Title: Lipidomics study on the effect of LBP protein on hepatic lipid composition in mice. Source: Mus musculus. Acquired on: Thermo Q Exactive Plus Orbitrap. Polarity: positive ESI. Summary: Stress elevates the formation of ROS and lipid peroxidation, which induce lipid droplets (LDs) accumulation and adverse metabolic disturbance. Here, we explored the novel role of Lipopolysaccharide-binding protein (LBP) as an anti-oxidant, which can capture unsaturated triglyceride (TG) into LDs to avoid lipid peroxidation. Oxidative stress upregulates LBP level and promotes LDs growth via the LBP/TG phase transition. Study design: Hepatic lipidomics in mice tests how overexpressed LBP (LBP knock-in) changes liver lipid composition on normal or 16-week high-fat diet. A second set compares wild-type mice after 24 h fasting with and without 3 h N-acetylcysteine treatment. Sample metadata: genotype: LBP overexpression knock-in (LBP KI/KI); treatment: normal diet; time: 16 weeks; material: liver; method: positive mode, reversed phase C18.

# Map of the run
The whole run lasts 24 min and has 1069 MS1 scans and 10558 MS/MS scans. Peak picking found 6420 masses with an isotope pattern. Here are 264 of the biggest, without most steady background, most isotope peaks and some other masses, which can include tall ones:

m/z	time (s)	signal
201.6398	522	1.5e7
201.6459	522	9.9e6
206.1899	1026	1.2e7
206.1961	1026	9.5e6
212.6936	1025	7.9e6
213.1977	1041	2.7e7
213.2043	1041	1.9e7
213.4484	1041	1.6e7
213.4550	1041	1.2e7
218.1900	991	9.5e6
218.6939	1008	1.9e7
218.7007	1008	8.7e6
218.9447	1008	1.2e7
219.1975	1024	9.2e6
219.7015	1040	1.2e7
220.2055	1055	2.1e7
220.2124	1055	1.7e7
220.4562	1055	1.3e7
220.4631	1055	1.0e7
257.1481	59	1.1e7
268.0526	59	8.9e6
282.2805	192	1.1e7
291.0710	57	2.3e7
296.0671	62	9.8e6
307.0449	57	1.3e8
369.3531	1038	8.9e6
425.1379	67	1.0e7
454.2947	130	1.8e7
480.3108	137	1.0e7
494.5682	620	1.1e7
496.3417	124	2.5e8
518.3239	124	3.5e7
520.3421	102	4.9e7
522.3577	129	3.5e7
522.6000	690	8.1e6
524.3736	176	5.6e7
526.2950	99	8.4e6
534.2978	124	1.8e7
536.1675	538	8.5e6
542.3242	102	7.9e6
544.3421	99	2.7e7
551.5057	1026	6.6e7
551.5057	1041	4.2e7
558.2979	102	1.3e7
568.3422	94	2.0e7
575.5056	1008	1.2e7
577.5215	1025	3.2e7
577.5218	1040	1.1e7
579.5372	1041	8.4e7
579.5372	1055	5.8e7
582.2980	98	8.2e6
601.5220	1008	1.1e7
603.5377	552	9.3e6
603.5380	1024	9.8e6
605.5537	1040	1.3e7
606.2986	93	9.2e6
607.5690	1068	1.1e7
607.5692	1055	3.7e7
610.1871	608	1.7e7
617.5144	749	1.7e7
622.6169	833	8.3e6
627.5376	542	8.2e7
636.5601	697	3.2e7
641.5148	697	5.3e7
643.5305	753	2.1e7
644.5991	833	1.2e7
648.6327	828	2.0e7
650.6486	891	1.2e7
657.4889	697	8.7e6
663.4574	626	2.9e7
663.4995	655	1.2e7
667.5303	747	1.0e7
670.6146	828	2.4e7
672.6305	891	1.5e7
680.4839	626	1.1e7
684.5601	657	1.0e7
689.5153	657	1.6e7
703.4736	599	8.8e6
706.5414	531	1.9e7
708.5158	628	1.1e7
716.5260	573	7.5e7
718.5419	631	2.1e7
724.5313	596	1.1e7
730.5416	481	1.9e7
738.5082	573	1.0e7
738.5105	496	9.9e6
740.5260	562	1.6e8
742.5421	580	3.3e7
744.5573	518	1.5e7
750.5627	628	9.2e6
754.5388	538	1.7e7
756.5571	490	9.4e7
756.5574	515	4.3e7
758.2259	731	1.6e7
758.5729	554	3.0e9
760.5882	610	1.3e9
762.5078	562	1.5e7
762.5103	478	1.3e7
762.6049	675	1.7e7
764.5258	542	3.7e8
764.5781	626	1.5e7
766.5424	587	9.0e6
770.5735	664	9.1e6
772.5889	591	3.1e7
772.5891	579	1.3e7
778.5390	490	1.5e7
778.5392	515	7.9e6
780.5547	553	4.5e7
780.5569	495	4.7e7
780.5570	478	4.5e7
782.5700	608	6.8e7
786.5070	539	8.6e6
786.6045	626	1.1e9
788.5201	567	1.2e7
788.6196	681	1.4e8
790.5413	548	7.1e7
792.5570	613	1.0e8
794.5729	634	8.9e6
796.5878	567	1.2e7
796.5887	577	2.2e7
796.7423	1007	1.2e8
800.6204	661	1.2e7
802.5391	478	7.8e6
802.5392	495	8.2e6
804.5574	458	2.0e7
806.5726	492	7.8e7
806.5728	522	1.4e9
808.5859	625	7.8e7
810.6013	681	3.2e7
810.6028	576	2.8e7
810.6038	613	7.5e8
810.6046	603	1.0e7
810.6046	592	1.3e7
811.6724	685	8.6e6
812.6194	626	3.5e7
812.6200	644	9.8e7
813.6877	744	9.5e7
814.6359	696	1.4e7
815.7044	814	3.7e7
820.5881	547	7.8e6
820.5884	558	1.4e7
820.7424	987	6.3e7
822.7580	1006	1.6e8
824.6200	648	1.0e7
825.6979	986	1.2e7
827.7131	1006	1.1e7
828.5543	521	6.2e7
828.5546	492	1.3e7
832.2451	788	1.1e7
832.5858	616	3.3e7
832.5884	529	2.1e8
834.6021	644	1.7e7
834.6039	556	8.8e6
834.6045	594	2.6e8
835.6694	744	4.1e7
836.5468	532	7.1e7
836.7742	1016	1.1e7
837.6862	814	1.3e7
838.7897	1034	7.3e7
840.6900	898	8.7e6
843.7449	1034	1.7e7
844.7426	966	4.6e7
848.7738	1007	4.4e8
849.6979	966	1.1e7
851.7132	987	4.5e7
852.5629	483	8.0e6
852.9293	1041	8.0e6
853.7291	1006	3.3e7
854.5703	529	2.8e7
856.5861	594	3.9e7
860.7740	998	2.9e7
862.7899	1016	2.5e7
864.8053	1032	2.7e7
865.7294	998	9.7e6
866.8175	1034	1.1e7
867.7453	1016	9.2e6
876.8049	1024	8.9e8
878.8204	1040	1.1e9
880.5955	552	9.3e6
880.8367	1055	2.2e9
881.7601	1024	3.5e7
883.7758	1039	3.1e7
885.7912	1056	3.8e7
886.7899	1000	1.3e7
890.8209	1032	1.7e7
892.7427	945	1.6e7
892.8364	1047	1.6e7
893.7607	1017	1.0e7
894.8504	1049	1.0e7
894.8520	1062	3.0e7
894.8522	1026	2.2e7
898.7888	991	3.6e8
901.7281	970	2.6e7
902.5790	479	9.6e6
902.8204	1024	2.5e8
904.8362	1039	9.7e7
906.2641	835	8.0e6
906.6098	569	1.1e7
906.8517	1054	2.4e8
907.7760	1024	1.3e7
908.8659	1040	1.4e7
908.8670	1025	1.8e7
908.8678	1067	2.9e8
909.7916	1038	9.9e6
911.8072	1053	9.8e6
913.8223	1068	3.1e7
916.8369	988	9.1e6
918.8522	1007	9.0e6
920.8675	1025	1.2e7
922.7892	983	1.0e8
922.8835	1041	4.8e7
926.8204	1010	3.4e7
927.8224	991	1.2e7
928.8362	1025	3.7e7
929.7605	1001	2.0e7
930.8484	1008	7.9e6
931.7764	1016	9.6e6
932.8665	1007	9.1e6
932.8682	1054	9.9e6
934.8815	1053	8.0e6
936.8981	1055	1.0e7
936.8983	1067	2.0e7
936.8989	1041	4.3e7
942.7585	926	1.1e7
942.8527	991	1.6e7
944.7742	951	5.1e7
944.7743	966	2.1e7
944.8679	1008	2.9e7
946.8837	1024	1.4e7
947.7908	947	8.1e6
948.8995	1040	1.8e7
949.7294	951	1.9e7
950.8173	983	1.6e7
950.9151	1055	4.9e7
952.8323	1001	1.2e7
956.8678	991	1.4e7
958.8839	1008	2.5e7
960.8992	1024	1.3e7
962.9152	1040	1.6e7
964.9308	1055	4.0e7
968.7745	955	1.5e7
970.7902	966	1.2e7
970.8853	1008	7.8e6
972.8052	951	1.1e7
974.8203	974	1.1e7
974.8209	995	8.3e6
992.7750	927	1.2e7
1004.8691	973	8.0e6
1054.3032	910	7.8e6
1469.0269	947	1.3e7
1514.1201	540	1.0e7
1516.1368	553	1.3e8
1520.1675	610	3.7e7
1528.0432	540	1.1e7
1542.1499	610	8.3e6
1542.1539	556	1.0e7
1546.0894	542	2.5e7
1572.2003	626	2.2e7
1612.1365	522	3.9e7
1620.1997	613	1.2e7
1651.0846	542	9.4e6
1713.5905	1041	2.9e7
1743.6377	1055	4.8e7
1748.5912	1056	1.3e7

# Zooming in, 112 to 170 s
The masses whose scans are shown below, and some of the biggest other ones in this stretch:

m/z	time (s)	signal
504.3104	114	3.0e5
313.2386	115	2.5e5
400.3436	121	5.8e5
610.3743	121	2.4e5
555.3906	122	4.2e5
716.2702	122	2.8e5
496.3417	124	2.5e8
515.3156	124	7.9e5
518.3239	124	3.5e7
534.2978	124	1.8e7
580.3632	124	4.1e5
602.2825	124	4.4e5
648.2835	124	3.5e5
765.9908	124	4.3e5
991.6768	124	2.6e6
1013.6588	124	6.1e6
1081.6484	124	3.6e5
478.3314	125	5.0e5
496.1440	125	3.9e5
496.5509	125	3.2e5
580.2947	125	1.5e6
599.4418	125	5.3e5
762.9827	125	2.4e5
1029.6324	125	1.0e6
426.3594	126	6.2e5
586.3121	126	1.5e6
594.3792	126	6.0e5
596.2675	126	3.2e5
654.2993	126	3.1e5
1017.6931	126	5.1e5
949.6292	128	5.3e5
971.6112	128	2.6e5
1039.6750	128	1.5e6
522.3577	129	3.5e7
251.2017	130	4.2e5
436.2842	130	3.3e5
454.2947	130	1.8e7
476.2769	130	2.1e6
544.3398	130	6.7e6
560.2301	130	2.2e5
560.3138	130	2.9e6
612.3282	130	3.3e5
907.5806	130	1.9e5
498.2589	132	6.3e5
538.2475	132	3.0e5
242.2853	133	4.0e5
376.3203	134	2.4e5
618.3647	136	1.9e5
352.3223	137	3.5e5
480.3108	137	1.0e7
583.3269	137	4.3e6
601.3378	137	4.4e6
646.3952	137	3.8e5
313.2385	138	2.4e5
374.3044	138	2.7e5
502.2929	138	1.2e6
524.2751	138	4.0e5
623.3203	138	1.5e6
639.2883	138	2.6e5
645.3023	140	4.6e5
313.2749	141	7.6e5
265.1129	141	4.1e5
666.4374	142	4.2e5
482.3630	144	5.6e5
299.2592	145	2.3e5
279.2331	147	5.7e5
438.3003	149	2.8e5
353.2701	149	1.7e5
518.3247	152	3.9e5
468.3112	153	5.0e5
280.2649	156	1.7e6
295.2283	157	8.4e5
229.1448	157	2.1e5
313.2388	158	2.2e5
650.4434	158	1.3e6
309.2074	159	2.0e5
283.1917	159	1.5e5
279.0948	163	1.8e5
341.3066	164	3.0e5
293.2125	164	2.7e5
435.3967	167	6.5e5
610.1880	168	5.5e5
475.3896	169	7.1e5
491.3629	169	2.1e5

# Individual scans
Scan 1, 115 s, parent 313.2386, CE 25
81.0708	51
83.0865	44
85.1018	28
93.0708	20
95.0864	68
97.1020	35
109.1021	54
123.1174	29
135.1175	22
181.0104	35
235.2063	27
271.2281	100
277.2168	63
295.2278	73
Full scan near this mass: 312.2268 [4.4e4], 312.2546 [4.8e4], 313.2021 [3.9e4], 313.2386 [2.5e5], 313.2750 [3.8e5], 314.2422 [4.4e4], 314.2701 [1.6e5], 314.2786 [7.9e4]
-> Composition C18H33O4+; not identified further. Confidence 0.99.
Fragment ions: 81.0708: C6H9+; 83.0865: C6H11+; 85.1018: C6H13+; 93.0708: C7H9+; 95.0864: C7H11+; 97.1020: C7H13+; 109.1021: C8H13+; 123.1174: C9H15+ (loss of C9H18O4); 135.1175: C10H15+ (loss of C8H18O4); 271.2281: C16H31O3+ (loss of C2H2O)

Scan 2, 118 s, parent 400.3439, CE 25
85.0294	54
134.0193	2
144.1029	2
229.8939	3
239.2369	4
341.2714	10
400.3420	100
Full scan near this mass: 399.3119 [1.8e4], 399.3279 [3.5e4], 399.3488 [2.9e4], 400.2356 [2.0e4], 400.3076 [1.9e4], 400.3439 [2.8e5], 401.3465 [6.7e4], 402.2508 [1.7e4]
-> acylcarnitine; CAR 16:0; C23H45NO4; [M+H]+. Branching and the place of the chain on the backbone are not determined.
Fragment ions: 85.0294: C4H5O2+; 341.2714: C20H37O4+ (loss of C3H9N); 400.3420: C23H46NO4+ (precursor)

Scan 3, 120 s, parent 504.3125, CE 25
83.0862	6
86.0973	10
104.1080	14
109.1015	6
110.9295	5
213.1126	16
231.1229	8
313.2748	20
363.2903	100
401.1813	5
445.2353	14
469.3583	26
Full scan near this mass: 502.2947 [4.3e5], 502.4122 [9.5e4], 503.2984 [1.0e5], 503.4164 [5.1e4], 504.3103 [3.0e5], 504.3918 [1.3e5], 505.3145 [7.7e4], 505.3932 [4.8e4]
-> Level 3: LPE 20:3 | C25H46NO7P | [M+H]+.
Fragment ions: 83.0862: C6H11+; 109.1015: C8H13+

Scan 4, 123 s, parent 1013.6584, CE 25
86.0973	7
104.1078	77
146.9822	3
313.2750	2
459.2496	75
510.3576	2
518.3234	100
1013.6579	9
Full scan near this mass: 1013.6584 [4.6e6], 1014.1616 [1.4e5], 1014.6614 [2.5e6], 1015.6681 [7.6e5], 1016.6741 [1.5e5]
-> Composition C48H100N2NaO14P2+; not identified further. Confidence 0.99. Class: Glycerophospholipids.
Fragment ions: 86.0973: C5H12N+; 104.1078: C5H14NO+; 1013.6579: C48H100N2NaO14P2+ (precursor)

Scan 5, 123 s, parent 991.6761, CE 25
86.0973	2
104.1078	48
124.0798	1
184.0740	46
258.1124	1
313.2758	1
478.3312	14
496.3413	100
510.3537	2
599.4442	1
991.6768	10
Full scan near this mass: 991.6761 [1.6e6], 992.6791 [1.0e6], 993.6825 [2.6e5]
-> Comes out with scan 4, and the two masses fit one molecule, C48H100N2O14P2, as [M+Na]+ there and [M+H]+ here. The ion is then C48H101N2O14P2+.
Fragment ions: 104.1078: C5H14NO+; 184.0740: C5H15NO4P+; 478.3312: C28H46O6+•; 991.6768: C48H101N2O14P2+ (precursor)

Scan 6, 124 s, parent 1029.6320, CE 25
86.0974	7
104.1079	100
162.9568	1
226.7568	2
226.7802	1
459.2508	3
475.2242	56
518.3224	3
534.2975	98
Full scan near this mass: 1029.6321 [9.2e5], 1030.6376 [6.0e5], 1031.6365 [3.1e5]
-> Appears at about the same time as scan 4, and the two masses fit one molecule, C48H100N2O14P2, as [M+Na]+ there and [M+K]+ here. The ion is then C48H100KN2O14P2+.
Fragment ions: 86.0974: C5H12N+; 104.1079: C5H14NO+

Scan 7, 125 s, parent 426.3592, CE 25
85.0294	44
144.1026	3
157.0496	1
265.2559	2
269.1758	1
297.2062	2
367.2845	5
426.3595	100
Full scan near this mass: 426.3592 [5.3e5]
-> Composition C25H48NO4+; not identified further. Confidence 1.00. Class: Fatty Acyls.
Fragment ions: 85.0294: C4H5O2+; 144.1026: C7H14NO2+; 265.2559: C18H33O+ (loss of C7H15NO3); 426.3595: C25H48NO4+ (precursor)

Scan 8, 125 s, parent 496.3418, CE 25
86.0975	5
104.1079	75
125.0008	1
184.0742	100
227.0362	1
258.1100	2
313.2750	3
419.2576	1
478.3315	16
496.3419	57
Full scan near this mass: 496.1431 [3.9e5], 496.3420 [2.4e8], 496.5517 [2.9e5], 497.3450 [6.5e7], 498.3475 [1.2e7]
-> Level 3: LPC 16:0 | C24H50NO7P | [M+H]+.
Fragment ions: 86.0975: C5H12N+; 104.1079: C5H14NO+; 184.0742: C5H15NO4P+; 478.3315: C24H49NO6P+ (loss of H2O); 496.3419: C24H51NO7P+ (precursor)

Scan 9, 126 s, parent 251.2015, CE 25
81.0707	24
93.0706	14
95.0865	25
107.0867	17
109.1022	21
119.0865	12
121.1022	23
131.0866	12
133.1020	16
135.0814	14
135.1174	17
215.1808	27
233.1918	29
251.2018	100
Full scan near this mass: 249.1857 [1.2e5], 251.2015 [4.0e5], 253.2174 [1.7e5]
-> Composition C16H27O2+; not identified further. Confidence 1.00.
Fragment ions: 81.0707: C6H9+ (loss of C10H18O2); 93.0706: C7H9+ (loss of C9H18O2); 95.0865: C7H11+ (loss of C9H16O2); 107.0867: C8H11+ (loss of C8H16O2); 109.1022: C8H13+ (loss of C8H14O2); 119.0865: C9H11+ (loss of C7H16O2); 121.1022: C9H13+ (loss of C7H14O2); 131.0866: C10H11+; 133.1020: C10H13+ (loss of C6H14O2); 135.0814: C9H11O+ (loss of C7H16O); 135.1174: C10H15+ (loss of C6H12O2); 215.1808: C16H23+ (loss of 2 H2O); 233.1918: C16H25O+ (loss of H2O); 251.2018: C16H27O2+ (precursor)

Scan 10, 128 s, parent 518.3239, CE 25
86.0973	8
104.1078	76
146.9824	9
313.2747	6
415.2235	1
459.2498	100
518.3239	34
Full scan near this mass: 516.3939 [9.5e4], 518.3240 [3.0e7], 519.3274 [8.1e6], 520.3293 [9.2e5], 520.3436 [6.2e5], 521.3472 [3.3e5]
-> Appears at about the same time as scan 8, and together they fit one molecule, C24H50NO7P, as [M+H]+ there and [M+Na]+ here. Lipid LPC 16:0 (C24H50NO7P, [M+Na]+), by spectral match. Branching and the place of the chain on the backbone are not determined. Compound class: lysophosphatidylcholine.
Fragment ions: 86.0973: C5H12N+; 104.1078: C5H14NO+; 146.9824: C2H5NaO4P+; 518.3239: C24H50NNaO7P+ (precursor)

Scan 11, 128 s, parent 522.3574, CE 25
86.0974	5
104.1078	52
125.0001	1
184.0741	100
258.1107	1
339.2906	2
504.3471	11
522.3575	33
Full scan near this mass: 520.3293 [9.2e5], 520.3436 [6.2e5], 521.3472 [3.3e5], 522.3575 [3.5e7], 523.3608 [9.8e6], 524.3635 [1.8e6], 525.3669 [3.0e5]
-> [M+H]+ of LPC 18:1, C26H52NO7P (rule-based lipid annotation).
Fragment ions: 86.0974: C5H12N+; 104.1078: C5H14NO+; 184.0741: C5H15NO4P+; 522.3575: C26H53NO7P+ (precursor)

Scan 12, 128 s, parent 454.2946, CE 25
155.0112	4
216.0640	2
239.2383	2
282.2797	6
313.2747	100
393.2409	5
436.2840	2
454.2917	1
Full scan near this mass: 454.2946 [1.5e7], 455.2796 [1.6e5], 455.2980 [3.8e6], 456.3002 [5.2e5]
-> Fragments are those of a lysophosphatidylethanolamine. Mass fits LPE 16:0, C21H44NO7P, as [M+H]+. Branching and the place of the chain on the backbone are not determined.

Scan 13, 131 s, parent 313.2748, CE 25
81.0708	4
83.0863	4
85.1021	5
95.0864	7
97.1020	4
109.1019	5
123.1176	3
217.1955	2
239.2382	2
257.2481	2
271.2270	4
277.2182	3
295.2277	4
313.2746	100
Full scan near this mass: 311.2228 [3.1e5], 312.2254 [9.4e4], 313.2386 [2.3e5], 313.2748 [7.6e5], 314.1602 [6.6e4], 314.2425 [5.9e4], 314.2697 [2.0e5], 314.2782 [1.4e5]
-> Composition C19H37O3+; not identified further. May be an in-source fragment. Confidence 0.99.
Fragment ions: 81.0708: C6H9+; 83.0863: C6H11+; 85.1021: C6H13+; 95.0864: C7H11+; 97.1020: C7H13+; 109.1019: C8H13+; 123.1176: C9H15+ (loss of C10H22O3); 239.2382: C16H31O+ (loss of C3H6O2); 313.2746: C19H37O3+ (precursor)

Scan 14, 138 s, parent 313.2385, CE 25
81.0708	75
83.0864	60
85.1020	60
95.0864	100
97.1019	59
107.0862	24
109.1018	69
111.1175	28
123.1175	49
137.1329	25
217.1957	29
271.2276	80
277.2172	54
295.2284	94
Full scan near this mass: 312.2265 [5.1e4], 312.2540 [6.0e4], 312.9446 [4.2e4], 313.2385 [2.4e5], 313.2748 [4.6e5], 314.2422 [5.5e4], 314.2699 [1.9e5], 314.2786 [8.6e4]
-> Composition C18H33O4+; not identified further. Confidence 0.98.
Fragment ions: 81.0708: C6H9+; 83.0864: C6H11+; 85.1020: C6H13+; 95.0864: C7H11+; 97.1019: C7H13+; 107.0862: C8H11+; 109.1018: C8H13+; 111.1175: C8H15+; 123.1175: C9H15+ (loss of C9H18O4); 137.1329: C10H17+ (loss of C8H16O4); 295.2284: C18H31O3+ (loss of H2O)

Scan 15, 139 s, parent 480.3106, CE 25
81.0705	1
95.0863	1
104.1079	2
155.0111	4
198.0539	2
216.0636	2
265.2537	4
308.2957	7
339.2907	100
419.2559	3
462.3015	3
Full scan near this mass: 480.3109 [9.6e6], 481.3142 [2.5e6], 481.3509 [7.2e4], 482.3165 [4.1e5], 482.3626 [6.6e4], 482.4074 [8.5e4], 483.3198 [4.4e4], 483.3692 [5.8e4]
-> Level 3: LPE 18:1 | C23H46NO7P | [M+H]+.
Fragment ions: 155.0111: C3H8O5P+

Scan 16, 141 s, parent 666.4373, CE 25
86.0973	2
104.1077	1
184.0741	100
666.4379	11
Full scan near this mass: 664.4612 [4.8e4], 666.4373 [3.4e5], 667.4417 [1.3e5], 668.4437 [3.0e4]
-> Composition C33H65NO10P+; not identified further. Confidence 0.95. Class: Glycerophospholipids.
Fragment ions: 184.0741: C5H15NO4P+; 666.4379: C33H65NO10P+ (precursor)

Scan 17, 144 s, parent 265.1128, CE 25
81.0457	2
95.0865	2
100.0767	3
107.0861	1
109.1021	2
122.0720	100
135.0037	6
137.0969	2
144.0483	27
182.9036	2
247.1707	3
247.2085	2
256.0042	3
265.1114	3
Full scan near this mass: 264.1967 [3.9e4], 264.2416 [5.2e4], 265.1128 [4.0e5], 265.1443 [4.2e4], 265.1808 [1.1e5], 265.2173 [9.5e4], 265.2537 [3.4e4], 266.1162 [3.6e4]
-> Composition C12H17N4OS+; not identified further. Confidence 1.00. Class: Diazines.
Fragment ions: 122.0720: C6H8N3+ (loss of C6H9NOS); 144.0483: C6H10NOS+ (loss of C6H7N3); 265.1114: C12H17N4OS+ (precursor)

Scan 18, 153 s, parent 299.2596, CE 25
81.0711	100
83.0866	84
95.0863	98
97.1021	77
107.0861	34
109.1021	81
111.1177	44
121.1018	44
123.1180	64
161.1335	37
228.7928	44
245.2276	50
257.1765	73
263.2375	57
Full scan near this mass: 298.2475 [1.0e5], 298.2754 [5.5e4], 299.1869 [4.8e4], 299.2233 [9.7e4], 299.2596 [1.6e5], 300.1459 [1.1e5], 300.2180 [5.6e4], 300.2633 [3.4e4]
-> C18H35O3+; most likely C18H34O3 as [M+H]+. No structure assigned. Confidence 0.76. The spectrum may be mixed.
Ranked candidates for C18H34O3 [M+H]+: FA 18:1+1O, CCCCCCCCC1OC1CCCCCCCC(=O)O (0.11); 10-Oxooctadecanoic acid, CCCCCCCCC(=O)CCCCCCCCC(=O)O (0.05); 12-Oxooctadecanoic acid, CCCCCCC(=O)CCCCCCCCCCC(=O)O (0.04); other (0.80)
Fragment ions: 81.0711: C6H9+; 83.0866: C6H11+; 95.0863: C7H11+; 97.1021: C7H13+; 107.0861: C8H11+; 109.1021: C8H13+ (loss of C10H22O3); 111.1177: C8H15+ (loss of C10H20O3); 121.1018: C9H13+; 123.1180: C9H15+ (loss of C9H20O3); 161.1335: C12H17+; 245.2276: C18H29+ (loss of 3 H2O)

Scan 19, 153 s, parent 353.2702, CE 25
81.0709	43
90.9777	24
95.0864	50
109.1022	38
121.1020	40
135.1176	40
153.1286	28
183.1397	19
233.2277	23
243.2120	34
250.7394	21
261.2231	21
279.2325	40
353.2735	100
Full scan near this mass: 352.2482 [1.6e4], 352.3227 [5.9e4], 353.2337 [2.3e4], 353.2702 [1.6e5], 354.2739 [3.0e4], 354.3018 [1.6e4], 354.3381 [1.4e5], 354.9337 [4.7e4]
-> Tentatively the lipid MG 18:3 (C21H36O4, [M+H]+). Confidence 0.69.
Fragment ions: 81.0709: C6H9+; 95.0864: C7H11+; 109.1022: C8H13+; 121.1020: C9H13+; 135.1176: C10H15+; 153.1286: C10H17O+; 183.1397: C11H19O2+ (loss of C10H18O2); 233.2277: C17H29+ (loss of C4H8O4); 243.2120: C18H27+; 261.2231: C18H29O+ (loss of C3H8O3); 353.2735: C21H37O4+ (precursor)

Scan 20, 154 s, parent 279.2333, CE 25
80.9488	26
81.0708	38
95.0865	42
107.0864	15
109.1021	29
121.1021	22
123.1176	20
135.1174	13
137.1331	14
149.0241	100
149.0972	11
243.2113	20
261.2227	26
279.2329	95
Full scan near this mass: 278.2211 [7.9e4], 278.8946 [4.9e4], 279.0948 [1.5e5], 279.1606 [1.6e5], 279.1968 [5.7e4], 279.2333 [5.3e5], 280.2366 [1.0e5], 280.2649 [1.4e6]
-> Composition C18H31O2+; not identified further. Confidence 1.00. Class: Fatty Acyls.
Fragment ions: 81.0708: C6H9+ (loss of C12H22O2); 95.0865: C7H11+ (loss of C11H20O2); 107.0864: C8H11+ (loss of C10H20O2); 109.1021: C8H13+ (loss of C10H18O2); 121.1021: C9H13+ (loss of C9H18O2); 123.1176: C9H15+ (loss of C9H16O2); 135.1174: C10H15+ (loss of C8H16O2); 137.1331: C10H17+ (loss of C8H14O2); 149.0972: C10H13O+ (loss of C8H18O); 261.2227: C18H29O+ (loss of H2O); 279.2329: C18H31O2+ (precursor)

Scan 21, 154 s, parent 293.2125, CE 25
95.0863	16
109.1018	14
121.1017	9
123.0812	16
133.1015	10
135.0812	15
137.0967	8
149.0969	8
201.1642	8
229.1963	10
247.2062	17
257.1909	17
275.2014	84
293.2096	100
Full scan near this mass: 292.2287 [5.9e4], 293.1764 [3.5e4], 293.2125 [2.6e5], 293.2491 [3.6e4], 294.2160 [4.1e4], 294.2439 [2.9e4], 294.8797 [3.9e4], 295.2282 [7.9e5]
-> Precursor loses CH2O2 + H2O to 229.1963. By mass alone: 135.0812 C9H11O+, 123.0812 C8H11O+, 121.1017 C9H13+, 109.1018 C8H13+, 95.0863 C7H11+.

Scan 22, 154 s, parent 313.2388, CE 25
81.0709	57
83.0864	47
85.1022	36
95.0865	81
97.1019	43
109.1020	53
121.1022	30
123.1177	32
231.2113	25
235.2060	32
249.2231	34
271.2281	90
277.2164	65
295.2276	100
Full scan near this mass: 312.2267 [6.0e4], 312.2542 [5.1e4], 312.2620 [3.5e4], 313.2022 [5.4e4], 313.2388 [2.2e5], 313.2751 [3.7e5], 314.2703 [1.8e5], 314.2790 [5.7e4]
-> Composition C18H33O4+; not identified further. Confidence 0.98. The spectrum may be mixed.
Fragment ions: 81.0709: C6H9+; 83.0864: C6H11+; 85.1022: C6H13+; 95.0865: C7H11+; 97.1019: C7H13+; 109.1020: C8H13+; 121.1022: C9H13+ (loss of C9H20O4); 123.1177: C9H15+ (loss of C9H18O4); 249.2231: C17H29O+ (loss of CH2O2 + H2O); 271.2281: C16H31O3+ (loss of C2H2O)

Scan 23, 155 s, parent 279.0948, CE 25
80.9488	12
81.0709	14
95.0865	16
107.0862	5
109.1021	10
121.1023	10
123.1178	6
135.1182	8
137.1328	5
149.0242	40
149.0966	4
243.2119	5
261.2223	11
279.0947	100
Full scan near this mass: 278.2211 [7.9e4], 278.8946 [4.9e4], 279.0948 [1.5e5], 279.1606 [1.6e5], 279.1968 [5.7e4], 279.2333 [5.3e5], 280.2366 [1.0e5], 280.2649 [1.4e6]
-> Best ion formula, uncertain: C18H16OP+. This spectrum alone may not be enough to confirm it. The spectrum may be mixed.

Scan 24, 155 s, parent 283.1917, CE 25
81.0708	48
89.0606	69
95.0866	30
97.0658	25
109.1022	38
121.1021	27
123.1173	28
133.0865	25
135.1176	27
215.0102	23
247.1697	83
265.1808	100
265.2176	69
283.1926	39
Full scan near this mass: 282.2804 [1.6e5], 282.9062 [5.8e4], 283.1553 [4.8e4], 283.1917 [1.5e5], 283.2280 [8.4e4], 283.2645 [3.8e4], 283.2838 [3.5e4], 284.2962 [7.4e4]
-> Composition C16H27O4+; not identified further. Confidence 0.99. The spectrum may be mixed.
Fragment ions: 81.0708: C6H9+; 95.0866: C7H11+ (loss of C9H16O4); 97.0658: C6H9O+ (loss of C10H18O3); 109.1022: C8H13+ (loss of C8H14O4); 121.1021: C9H13+ (loss of C7H14O4); 123.1173: C9H15+ (loss of C7H12O4); 135.1176: C10H15+ (loss of C6H12O4); 283.1926: C16H27O4+ (precursor)

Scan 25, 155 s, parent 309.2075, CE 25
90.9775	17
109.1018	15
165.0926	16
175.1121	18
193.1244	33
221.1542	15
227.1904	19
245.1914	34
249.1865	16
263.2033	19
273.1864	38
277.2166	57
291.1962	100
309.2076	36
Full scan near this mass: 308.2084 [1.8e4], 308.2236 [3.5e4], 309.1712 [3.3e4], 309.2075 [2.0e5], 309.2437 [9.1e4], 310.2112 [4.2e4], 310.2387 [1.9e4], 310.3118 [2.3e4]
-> Composition C18H29O4+; not identified further.

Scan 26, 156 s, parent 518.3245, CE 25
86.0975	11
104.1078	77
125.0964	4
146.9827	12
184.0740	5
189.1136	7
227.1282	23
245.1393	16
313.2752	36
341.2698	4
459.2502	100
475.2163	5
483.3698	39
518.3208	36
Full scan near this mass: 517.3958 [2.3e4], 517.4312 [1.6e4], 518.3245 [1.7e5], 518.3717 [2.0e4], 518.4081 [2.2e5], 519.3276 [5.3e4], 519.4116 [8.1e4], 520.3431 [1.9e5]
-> Composition C24H50NNaO7P+; not identified further. The spectrum may be mixed.

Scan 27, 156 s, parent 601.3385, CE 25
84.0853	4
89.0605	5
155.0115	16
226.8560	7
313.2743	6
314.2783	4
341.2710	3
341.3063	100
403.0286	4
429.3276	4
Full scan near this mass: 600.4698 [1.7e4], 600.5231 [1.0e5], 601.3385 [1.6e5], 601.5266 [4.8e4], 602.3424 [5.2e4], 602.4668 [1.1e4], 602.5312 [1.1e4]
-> Composition C27H54O12P+; not identified further. This scan alone may not settle the call.

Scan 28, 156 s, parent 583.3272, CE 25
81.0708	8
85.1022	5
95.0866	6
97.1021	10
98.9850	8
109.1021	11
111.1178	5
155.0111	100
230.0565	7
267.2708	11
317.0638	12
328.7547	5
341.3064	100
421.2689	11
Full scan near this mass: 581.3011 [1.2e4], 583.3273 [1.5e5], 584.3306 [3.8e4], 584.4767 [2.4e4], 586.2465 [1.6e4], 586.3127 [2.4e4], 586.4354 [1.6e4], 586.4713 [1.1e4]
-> Best ion formula, uncertain: C27H52O11P+. Confidence 0.88. Class: Glycerophospholipids.
Fragment ions: 81.0708: C6H9+; 85.1022: C6H13+; 95.0866: C7H11+; 97.1021: C7H13+; 98.9850: H4O4P+; 109.1021: C8H13+; 111.1178: C8H15+; 155.0111: C3H8O5P+; 267.2708: C18H35O+

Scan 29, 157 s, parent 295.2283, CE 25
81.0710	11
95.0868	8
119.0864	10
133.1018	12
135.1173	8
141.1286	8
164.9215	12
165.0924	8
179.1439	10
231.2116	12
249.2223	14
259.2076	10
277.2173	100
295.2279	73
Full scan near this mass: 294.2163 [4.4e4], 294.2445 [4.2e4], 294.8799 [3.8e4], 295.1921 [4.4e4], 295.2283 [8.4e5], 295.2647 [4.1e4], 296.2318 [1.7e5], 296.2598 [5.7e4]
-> C18H31O3+; most likely C18H30O3 as [M+H]+. No structure assigned.

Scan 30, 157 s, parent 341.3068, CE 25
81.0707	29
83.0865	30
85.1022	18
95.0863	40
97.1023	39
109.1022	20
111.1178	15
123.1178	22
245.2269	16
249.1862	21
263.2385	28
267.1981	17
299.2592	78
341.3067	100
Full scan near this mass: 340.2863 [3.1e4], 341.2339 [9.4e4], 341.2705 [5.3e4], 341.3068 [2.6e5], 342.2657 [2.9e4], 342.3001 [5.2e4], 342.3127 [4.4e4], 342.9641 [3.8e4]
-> C21H41O3+; most likely C21H40O3 as [M+H]+. No structure assigned. Confidence 0.83.
Fragment ions: 81.0707: C6H9+; 83.0865: C6H11+; 85.1022: C6H13+; 95.0863: C7H11+; 97.1023: C7H13+; 109.1022: C8H13+; 111.1178: C8H15+; 123.1178: C9H15+; 263.2385: C18H31O+; 341.3067: C21H41O3+ (precursor)

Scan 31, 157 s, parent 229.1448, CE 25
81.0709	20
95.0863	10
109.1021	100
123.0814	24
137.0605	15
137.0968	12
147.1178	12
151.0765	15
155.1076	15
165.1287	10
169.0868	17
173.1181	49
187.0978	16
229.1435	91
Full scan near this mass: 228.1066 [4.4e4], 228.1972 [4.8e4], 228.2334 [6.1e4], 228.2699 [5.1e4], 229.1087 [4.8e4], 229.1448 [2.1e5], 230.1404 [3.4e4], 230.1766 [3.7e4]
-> Formula candidates: C12H21O4+ 0.90. Top candidate: [M+H]+ of C12H20O4. Under C12H21O4+: fragments: 187.0978 C9H15O4+, 173.1181 C9H17O3+, 169.0868 C9H13O3+, 165.1287 C11H17O+, 155.1076 C9H15O2+, 151.0765 C9H11O2+, 147.1178 C11H15+, 137.0968 C9H13O+, 123.0814 C8H11O+, 109.1021 C8H13+, 95.0863 C7H11+, 81.0709 C6H9+. Precursor loses C3H6 to 187.0978.

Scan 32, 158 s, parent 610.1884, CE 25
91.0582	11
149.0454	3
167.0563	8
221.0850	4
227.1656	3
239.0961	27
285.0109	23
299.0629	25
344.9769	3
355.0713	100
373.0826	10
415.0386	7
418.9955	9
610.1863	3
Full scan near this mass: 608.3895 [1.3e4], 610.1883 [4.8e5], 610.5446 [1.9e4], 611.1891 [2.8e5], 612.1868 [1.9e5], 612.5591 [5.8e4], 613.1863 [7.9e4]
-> Reads as siloxane background ion. Confidence 0.95.

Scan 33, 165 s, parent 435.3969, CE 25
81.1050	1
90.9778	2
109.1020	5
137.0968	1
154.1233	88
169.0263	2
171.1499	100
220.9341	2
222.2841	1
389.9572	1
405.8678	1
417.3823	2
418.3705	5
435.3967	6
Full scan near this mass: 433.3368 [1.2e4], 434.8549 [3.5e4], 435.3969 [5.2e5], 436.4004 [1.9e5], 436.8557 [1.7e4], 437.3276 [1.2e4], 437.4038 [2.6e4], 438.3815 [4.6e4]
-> Composition C27H51N2O2+; not identified further. Confidence 1.00.
Fragment ions: 109.1020: C8H13+; 154.1233: C9H16NO+; 171.1499: C9H19N2O+; 418.3705: C27H48NO2+ (loss of NH3); 435.3967: C27H51N2O2+ (precursor)

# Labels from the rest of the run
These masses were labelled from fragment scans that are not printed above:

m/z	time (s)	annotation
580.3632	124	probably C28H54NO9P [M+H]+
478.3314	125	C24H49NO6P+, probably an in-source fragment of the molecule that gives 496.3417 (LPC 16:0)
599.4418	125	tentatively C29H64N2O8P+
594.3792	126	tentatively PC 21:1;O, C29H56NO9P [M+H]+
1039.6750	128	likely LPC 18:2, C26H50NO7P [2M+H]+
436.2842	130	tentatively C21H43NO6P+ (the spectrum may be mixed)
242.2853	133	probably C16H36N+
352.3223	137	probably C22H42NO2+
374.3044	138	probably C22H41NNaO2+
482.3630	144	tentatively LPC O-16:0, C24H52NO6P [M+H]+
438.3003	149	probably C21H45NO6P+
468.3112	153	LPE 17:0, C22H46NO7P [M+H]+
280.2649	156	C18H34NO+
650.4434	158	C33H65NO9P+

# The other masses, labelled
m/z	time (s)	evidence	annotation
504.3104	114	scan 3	LPE 20:3, C25H46NO7P [M+H]+
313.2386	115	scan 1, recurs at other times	C18H33O4+ (perhaps background, or a peak's tail)
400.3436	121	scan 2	CAR 16:0, C23H45NO4 [M+H]+
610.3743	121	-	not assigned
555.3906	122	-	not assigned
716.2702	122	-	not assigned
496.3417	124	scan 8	LPC 16:0, C24H50NO7P [M+H]+
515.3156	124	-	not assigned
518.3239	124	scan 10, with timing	probably [M+Na]+ of the molecule that gives 496.3417 (LPC 16:0)
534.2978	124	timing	probably [M+K]+ of the molecule that gives 496.3417 (LPC 16:0)
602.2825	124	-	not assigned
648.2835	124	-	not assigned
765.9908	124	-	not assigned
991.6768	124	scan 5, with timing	probably [2M+H]+ of the molecule that gives 496.3417 (LPC 16:0)
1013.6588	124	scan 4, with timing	probably [2M+Na]+ of the molecule that gives 496.3417 (LPC 16:0)
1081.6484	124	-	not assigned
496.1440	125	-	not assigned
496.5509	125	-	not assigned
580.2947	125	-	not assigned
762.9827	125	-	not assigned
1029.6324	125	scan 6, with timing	probably [2M+K]+ of the molecule that gives 496.3417 (LPC 16:0)
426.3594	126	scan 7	C25H48NO4+
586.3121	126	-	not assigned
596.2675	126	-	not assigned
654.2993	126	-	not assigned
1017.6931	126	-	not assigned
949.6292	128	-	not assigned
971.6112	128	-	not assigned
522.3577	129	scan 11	LPC 18:1, C26H52NO7P [M+H]+
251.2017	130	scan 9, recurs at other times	C16H27O2+ (perhaps background, or a peak's tail)
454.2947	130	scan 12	LPE 16:0, C21H44NO7P [M+H]+
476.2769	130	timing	probably [M+Na]+ of the molecule that gives 454.2947 (LPE 16:0)
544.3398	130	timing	probably [M+Na]+ of the molecule that gives 522.3577 (LPC 18:1)
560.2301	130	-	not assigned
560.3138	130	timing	probably [M+K]+ of the molecule that gives 522.3577 (LPC 18:1)
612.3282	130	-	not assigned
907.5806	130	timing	probably [2M+H]+ of the molecule that gives 454.2947 (LPE 16:0)
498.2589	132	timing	probably [M+2Na-H]+ of the molecule that gives 454.2947 (LPE 16:0)
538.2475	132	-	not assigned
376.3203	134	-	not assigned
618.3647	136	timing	probably [M+NH4]+ of the molecule that gives 601.3378 (C27H53O12P)
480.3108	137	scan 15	LPE 18:1, C23H46NO7P [M+H]+
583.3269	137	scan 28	tentatively C27H52O11P+
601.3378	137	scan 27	probably C27H54O12P+, which with 623.3203, 618.3647 and 645.3023 fits [M+H]+ of C27H53O12P
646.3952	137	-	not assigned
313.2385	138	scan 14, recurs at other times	C18H33O4+ (perhaps background, or a peak's tail)
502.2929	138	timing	probably [M+Na]+ of the molecule that gives 480.3108 (LPE 18:1)
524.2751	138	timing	probably [M+2Na-H]+ of the molecule that gives 480.3108 (LPE 18:1)
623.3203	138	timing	probably [M+Na]+ of the molecule that gives 601.3378 (C27H53O12P)
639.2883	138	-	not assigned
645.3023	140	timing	probably [M+2Na-H]+ of the molecule that gives 601.3378 (C27H53O12P)
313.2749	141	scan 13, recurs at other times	C19H37O3+ (perhaps background, or a peak's tail)
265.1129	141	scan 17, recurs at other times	C12H17N4OS+ (perhaps background, or a peak's tail)
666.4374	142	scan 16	C33H65NO10P+
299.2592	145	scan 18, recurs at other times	probably C18H34O3 [M+H]+ (the spectrum may be mixed) (perhaps background, or a peak's tail)
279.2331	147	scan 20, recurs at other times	C18H31O2+ (perhaps background, or a peak's tail)
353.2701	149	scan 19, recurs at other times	tentatively MG 18:3, C21H36O4 [M+H]+ (perhaps background, or a peak's tail)
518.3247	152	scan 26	probably C24H50NNaO7P+ (the spectrum may be mixed)
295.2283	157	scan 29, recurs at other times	probably C18H30O3 [M+H]+ (perhaps background, or a peak's tail)
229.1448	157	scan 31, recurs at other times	not assigned (perhaps background, or a peak's tail)
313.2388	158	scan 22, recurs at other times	C18H33O4+ (the spectrum may be mixed) (perhaps background, or a peak's tail)
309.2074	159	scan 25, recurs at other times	probably C18H29O4+ (perhaps background, or a peak's tail)
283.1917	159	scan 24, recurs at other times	C16H27O4+ (the spectrum may be mixed) (perhaps background, or a peak's tail)
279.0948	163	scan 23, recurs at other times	tentatively C18H16OP+ (the spectrum may be mixed) (perhaps background, or a peak's tail)
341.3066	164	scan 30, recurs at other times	probably C21H40O3 [M+H]+ (perhaps background, or a peak's tail)
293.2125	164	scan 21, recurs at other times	not assigned (perhaps background, or a peak's tail)
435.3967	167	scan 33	C27H51N2O2+
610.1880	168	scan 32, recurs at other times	probably a siloxane background ion (perhaps background, or a peak's tail)
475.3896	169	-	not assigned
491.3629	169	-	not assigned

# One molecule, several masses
- At 124 s, 7 masses probably come from one molecule, LPC 16:0 (C24H50NO7P): 496.3417 [M+H]+, 518.3239 [M+Na]+, 534.2978 [M+K]+, 991.6768 [2M+H]+, 1013.6588 [2M+Na]+, 1029.6324 [2M+K]+ and 478.3314 fragment.
- At 129 s, 3 masses probably come from one molecule, LPC 18:1 (C26H52NO7P): 522.3577 [M+H]+, 544.3398 [M+Na]+ and 560.3138 [M+K]+.
- At 130 s, 4 masses probably come from one molecule, LPE 16:0 (C21H44NO7P): 454.2947 [M+H]+, 476.2769 [M+Na]+, 498.2589 [M+2Na-H]+ and 907.5806 [2M+H]+.
- At 137 s, 3 masses probably come from one molecule, LPE 18:1 (C23H46NO7P): 480.3108 [M+H]+, 502.2929 [M+Na]+ and 524.2751 [M+2Na-H]+.
- At 137 s, 4 masses probably come from one molecule, C27H53O12P: 601.3378 [M+H]+, 623.3203 [M+Na]+, 618.3647 [M+NH4]+ and 645.3023 [M+2Na-H]+.